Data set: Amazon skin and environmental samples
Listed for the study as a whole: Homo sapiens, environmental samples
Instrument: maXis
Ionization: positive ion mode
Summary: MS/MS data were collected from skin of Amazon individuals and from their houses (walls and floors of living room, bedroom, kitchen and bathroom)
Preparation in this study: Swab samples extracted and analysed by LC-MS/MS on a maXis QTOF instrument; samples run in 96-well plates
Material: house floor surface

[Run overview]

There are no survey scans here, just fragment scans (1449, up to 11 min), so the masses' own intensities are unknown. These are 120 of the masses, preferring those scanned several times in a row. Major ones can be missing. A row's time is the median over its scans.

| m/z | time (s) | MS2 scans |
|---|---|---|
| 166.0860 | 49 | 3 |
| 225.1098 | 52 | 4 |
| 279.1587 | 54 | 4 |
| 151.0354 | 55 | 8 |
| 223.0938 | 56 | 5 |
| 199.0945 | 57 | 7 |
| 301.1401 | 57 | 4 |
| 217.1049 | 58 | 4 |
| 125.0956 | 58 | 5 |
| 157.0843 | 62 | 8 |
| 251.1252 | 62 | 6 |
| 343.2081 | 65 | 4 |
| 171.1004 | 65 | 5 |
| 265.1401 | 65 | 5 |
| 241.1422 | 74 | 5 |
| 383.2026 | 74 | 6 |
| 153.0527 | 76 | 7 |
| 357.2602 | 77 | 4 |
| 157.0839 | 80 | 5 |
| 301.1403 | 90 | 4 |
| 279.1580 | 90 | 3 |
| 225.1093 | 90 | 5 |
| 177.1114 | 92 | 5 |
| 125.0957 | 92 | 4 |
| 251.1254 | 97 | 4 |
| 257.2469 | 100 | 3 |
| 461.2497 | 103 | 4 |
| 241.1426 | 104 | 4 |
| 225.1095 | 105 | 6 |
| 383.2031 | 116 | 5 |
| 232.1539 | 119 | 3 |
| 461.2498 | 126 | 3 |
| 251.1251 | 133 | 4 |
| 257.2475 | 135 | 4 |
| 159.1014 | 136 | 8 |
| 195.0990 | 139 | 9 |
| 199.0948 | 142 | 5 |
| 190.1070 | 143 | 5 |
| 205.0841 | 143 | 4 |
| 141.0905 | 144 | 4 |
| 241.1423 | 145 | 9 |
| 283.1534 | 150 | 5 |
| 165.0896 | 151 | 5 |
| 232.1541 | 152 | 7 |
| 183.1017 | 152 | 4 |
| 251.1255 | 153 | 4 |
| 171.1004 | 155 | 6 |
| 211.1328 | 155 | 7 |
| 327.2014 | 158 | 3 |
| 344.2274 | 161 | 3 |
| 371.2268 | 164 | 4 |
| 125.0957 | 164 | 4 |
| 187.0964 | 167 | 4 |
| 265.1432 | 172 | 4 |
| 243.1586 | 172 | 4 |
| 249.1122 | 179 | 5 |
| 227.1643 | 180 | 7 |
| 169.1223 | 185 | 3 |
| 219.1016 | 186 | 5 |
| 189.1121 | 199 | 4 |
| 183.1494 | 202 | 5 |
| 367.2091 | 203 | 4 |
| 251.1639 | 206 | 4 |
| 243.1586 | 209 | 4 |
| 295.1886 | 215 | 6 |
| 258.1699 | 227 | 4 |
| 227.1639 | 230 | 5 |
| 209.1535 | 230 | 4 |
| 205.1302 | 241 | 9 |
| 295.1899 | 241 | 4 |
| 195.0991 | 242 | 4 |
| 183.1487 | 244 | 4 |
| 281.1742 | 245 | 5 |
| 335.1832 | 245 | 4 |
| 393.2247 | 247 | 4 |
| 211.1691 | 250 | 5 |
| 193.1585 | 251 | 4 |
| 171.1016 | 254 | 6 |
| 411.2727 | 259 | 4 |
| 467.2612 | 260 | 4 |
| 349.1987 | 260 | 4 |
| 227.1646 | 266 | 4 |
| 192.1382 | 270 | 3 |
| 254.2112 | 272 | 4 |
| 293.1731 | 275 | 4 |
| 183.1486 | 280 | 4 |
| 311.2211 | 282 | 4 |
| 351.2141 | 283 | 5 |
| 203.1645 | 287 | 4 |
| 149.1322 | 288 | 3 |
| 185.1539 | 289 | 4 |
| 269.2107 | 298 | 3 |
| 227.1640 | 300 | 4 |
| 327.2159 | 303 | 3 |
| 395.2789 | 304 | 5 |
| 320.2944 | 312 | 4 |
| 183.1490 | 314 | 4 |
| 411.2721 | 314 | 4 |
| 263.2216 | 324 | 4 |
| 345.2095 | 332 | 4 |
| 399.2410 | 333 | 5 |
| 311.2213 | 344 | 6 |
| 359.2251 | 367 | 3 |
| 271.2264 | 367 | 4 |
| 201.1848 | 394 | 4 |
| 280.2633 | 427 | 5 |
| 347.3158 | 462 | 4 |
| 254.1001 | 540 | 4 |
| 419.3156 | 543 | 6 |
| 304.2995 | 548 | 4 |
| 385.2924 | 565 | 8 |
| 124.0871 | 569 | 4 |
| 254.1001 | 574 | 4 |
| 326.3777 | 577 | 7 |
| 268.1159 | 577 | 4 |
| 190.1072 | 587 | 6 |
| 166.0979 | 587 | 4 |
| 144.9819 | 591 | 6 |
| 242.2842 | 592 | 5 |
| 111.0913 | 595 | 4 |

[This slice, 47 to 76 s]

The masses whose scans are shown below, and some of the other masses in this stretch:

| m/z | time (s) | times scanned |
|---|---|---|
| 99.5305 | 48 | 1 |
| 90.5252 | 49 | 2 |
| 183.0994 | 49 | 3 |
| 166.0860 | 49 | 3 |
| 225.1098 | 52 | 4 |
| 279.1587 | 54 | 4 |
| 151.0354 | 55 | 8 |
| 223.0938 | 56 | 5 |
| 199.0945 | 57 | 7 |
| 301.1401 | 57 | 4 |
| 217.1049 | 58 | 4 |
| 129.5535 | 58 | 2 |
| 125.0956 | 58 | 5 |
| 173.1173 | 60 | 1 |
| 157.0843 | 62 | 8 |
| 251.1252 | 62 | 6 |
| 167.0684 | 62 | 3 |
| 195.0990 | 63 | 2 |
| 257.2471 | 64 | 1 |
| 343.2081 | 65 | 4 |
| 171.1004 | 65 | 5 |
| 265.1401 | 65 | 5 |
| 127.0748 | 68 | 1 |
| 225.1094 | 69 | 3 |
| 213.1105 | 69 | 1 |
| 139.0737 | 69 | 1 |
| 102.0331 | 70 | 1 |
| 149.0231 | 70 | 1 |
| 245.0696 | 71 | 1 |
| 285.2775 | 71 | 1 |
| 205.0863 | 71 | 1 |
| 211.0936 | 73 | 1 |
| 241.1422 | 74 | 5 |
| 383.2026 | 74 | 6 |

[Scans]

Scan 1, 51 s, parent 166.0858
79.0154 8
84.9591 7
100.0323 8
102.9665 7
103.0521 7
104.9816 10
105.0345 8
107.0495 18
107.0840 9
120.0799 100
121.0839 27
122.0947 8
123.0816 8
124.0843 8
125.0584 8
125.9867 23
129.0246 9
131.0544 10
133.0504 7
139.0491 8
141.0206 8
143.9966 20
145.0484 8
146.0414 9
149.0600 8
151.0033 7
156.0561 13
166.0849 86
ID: Likely formula C9H11NO2 ([M+H]+, ion C9H12NO2+). (p = 0.94).
Ranked candidates:
- Cinnamic acid, O=C(O)C=Cc1ccccc1 as [M+NH4]+: 0.09
- Phenylalanine, NC(Cc1ccccc1)C(=O)O as [M+H]+: 0.09
- none of these: 0.82
Peaks:
- m/z 105.0345 C7H5O+ (loss of C2H7NO)
- m/z 107.0495 C7H7O+ (loss of C2H5NO)
- m/z 120.0799 C8H10N+ (loss of CH2O2)
- m/z 149.0600 C9H9O2+ (loss of NH3)
- m/z 166.0849 C9H12NO2+ precursor

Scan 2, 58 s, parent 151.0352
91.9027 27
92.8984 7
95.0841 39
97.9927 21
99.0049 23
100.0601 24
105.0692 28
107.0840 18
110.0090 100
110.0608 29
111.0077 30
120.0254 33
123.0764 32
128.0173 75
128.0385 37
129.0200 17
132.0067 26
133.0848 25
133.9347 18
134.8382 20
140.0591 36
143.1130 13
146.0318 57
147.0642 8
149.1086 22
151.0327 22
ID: No annotation.

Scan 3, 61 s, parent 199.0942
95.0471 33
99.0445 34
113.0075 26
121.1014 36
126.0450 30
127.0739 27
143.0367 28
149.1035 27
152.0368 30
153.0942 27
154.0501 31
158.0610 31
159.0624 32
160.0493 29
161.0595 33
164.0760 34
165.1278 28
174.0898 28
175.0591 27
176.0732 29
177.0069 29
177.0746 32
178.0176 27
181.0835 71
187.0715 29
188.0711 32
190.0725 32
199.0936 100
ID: Ion formula C8H16NaO4+; adduct and structure open. This ion alone may not settle the call. Some main peaks are unassigned, so the spectrum may be mixed.

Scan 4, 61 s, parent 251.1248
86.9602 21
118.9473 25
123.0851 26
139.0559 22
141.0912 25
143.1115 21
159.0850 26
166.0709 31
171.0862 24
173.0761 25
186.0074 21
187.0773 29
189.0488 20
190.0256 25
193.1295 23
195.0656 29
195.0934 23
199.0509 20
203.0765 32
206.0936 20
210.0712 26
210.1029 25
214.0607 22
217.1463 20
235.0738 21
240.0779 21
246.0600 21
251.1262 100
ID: Ion formula probably C12H20NaO4+. A better scan would help confirm this. Some main peaks are unassigned, so the spectrum may be mixed.

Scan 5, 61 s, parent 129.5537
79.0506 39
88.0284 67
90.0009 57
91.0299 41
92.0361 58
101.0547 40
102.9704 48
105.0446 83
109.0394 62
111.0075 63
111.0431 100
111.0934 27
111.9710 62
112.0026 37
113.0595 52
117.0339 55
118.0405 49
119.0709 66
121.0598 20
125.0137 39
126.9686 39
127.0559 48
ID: Unassigned.

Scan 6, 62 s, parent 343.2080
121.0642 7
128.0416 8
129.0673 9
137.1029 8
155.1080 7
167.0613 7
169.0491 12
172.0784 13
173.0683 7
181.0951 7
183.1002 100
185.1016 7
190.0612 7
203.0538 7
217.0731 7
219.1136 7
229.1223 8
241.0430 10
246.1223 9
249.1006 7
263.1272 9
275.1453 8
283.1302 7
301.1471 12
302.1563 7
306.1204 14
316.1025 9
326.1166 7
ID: Ion formula probably C16H32NaO6+. A better scan would help confirm this. (p = 0.65).
Peaks:
- m/z 121.0642 C8H9O+
- m/z 183.1002 C8H16NaO3+
- m/z 203.0538 C6H12NaO6+
- m/z 275.1453 C11H24NaO6+ (loss of C5H8)

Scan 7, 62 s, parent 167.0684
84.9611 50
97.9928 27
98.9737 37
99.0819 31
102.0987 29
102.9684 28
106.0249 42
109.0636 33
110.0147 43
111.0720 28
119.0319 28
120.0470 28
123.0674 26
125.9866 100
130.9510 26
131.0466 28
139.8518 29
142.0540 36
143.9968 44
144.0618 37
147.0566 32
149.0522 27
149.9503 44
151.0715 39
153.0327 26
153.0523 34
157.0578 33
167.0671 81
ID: Losses from the precursor: 2 H2O to 131.0466.

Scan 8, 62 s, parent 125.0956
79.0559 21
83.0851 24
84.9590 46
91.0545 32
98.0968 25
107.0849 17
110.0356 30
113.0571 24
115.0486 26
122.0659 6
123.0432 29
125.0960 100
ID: Ion formula probably C8H13O+. A better scan would help confirm this.

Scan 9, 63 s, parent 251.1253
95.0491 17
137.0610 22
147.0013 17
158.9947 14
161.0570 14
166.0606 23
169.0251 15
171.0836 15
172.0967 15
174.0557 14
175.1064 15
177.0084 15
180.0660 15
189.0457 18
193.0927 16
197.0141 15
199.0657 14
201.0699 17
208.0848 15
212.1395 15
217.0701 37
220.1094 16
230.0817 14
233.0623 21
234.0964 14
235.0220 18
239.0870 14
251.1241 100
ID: Ion formula probably C12H20NaO4+. A better scan would help confirm this. Some main peaks are unassigned, so the spectrum may be mixed.

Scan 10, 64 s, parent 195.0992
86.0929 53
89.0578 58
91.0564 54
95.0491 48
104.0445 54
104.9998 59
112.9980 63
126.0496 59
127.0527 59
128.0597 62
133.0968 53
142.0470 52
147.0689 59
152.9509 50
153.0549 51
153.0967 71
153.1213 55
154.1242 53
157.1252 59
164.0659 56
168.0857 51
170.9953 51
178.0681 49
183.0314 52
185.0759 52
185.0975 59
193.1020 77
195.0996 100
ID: Ion formula C9H16NaO3+; adduct and structure open. This ion alone may not settle the call. Some main peaks are unassigned, so the spectrum may be mixed.

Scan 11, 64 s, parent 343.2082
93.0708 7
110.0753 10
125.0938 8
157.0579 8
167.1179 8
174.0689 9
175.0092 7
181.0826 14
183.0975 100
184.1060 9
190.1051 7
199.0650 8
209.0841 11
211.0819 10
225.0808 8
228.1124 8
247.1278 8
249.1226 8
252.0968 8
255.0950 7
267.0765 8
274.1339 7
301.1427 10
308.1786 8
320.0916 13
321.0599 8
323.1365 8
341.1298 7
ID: Ion formula probably C16H32NaO6+. A better scan would help confirm this.

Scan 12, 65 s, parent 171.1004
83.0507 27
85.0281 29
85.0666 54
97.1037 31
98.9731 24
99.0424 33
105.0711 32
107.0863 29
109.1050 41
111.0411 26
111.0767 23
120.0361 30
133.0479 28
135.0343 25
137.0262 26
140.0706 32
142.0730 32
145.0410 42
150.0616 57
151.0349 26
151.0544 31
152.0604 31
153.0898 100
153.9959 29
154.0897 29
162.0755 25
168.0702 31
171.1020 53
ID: Losses from the precursor: H2O to 153.0898. Low-mass fragments fit 107.0863 C8H11+, 85.0281 C4H5O2+.

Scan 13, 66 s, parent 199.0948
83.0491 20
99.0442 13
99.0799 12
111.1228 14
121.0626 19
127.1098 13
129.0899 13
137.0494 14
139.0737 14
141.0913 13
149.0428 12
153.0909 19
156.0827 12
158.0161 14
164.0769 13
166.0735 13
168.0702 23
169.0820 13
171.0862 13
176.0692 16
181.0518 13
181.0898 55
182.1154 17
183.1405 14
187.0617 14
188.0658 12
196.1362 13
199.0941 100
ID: Ion formula probably C8H16NaO4+. This ion alone may not settle the call.

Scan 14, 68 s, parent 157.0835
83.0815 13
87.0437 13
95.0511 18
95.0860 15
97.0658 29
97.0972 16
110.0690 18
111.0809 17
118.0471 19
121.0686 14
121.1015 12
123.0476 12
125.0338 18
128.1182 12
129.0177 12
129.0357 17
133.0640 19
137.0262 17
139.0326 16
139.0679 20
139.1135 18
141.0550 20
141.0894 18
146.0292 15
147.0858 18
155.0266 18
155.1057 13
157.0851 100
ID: Low-mass fragments fit 87.0437 C4H7O2+.

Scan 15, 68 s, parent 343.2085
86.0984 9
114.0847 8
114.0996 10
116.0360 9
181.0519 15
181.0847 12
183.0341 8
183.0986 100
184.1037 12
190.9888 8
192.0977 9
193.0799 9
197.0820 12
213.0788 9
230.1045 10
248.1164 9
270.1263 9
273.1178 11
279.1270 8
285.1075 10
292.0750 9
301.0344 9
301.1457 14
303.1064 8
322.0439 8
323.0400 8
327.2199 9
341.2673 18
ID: Ion formula probably C16H32NaO6+. A better scan would help confirm this. Some main peaks are unassigned, so the spectrum may be mixed.

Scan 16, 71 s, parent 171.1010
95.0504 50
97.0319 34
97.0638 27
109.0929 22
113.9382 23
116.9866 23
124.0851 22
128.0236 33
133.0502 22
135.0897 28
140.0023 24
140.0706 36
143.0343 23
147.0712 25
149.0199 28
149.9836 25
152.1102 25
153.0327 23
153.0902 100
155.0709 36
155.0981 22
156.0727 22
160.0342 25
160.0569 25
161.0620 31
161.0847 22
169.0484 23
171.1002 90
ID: Ion formula probably C9H15O3+. Some main peaks are unassigned, so the spectrum may be mixed.

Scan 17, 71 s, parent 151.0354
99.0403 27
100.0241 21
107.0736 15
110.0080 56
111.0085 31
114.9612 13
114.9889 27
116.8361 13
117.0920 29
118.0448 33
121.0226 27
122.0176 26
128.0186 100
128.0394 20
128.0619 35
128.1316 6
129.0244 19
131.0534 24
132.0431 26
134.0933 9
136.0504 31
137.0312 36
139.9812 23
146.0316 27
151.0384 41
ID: Not annotated.

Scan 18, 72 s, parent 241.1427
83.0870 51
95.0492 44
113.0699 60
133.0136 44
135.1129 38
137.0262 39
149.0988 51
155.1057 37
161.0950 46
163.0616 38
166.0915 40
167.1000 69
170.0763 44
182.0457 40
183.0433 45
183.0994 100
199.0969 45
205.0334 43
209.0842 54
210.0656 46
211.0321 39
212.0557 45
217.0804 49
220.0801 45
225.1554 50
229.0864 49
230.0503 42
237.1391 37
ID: Ion formula probably C13H21O4+. A better scan would help confirm this. Some main peaks are unassigned, so the spectrum may be mixed.

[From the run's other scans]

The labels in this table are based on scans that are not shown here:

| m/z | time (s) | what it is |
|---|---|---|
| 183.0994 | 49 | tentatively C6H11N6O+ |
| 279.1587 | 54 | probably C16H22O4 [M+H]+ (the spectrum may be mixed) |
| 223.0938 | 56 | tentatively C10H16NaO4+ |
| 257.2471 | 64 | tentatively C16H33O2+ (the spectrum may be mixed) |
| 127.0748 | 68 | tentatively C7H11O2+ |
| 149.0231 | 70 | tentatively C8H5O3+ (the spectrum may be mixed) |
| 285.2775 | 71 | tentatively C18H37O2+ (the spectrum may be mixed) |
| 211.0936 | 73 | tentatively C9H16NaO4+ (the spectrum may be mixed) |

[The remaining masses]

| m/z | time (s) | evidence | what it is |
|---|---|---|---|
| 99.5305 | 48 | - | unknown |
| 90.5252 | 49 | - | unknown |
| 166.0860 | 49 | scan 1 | probably C9H11NO2 [M+H]+ |
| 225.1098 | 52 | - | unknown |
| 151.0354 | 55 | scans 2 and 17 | unknown |
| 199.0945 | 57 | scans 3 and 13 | probably C8H16NaO4+ (the spectrum may be mixed) |
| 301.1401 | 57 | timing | probably [M+Na]+ of the molecule that gives 279.1587 (C16H22O4) |
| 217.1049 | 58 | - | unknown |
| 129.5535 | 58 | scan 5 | unknown |
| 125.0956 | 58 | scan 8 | tentatively C8H13O+ |
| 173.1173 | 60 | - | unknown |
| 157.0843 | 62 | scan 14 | unknown |
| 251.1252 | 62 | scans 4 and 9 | tentatively C12H20NaO4+ (the spectrum may be mixed) |
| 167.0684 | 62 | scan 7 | unknown |
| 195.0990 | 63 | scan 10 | probably C9H16NaO3+ (the spectrum may be mixed) |
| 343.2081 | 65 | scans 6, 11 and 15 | tentatively C16H32NaO6+ |
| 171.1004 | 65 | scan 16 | tentatively C9H15O3+ (the spectrum may be mixed) |
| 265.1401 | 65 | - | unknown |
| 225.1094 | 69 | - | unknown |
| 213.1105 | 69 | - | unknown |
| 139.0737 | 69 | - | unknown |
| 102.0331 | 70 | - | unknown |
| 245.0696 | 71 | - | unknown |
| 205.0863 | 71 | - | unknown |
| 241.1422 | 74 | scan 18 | tentatively C13H21O4+ (the spectrum may be mixed) |
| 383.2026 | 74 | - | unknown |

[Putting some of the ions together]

- At 54 s, 2 masses probably come from one molecule, C16H22O4: 279.1587 [M+H]+ and 301.1401 [M+Na]+.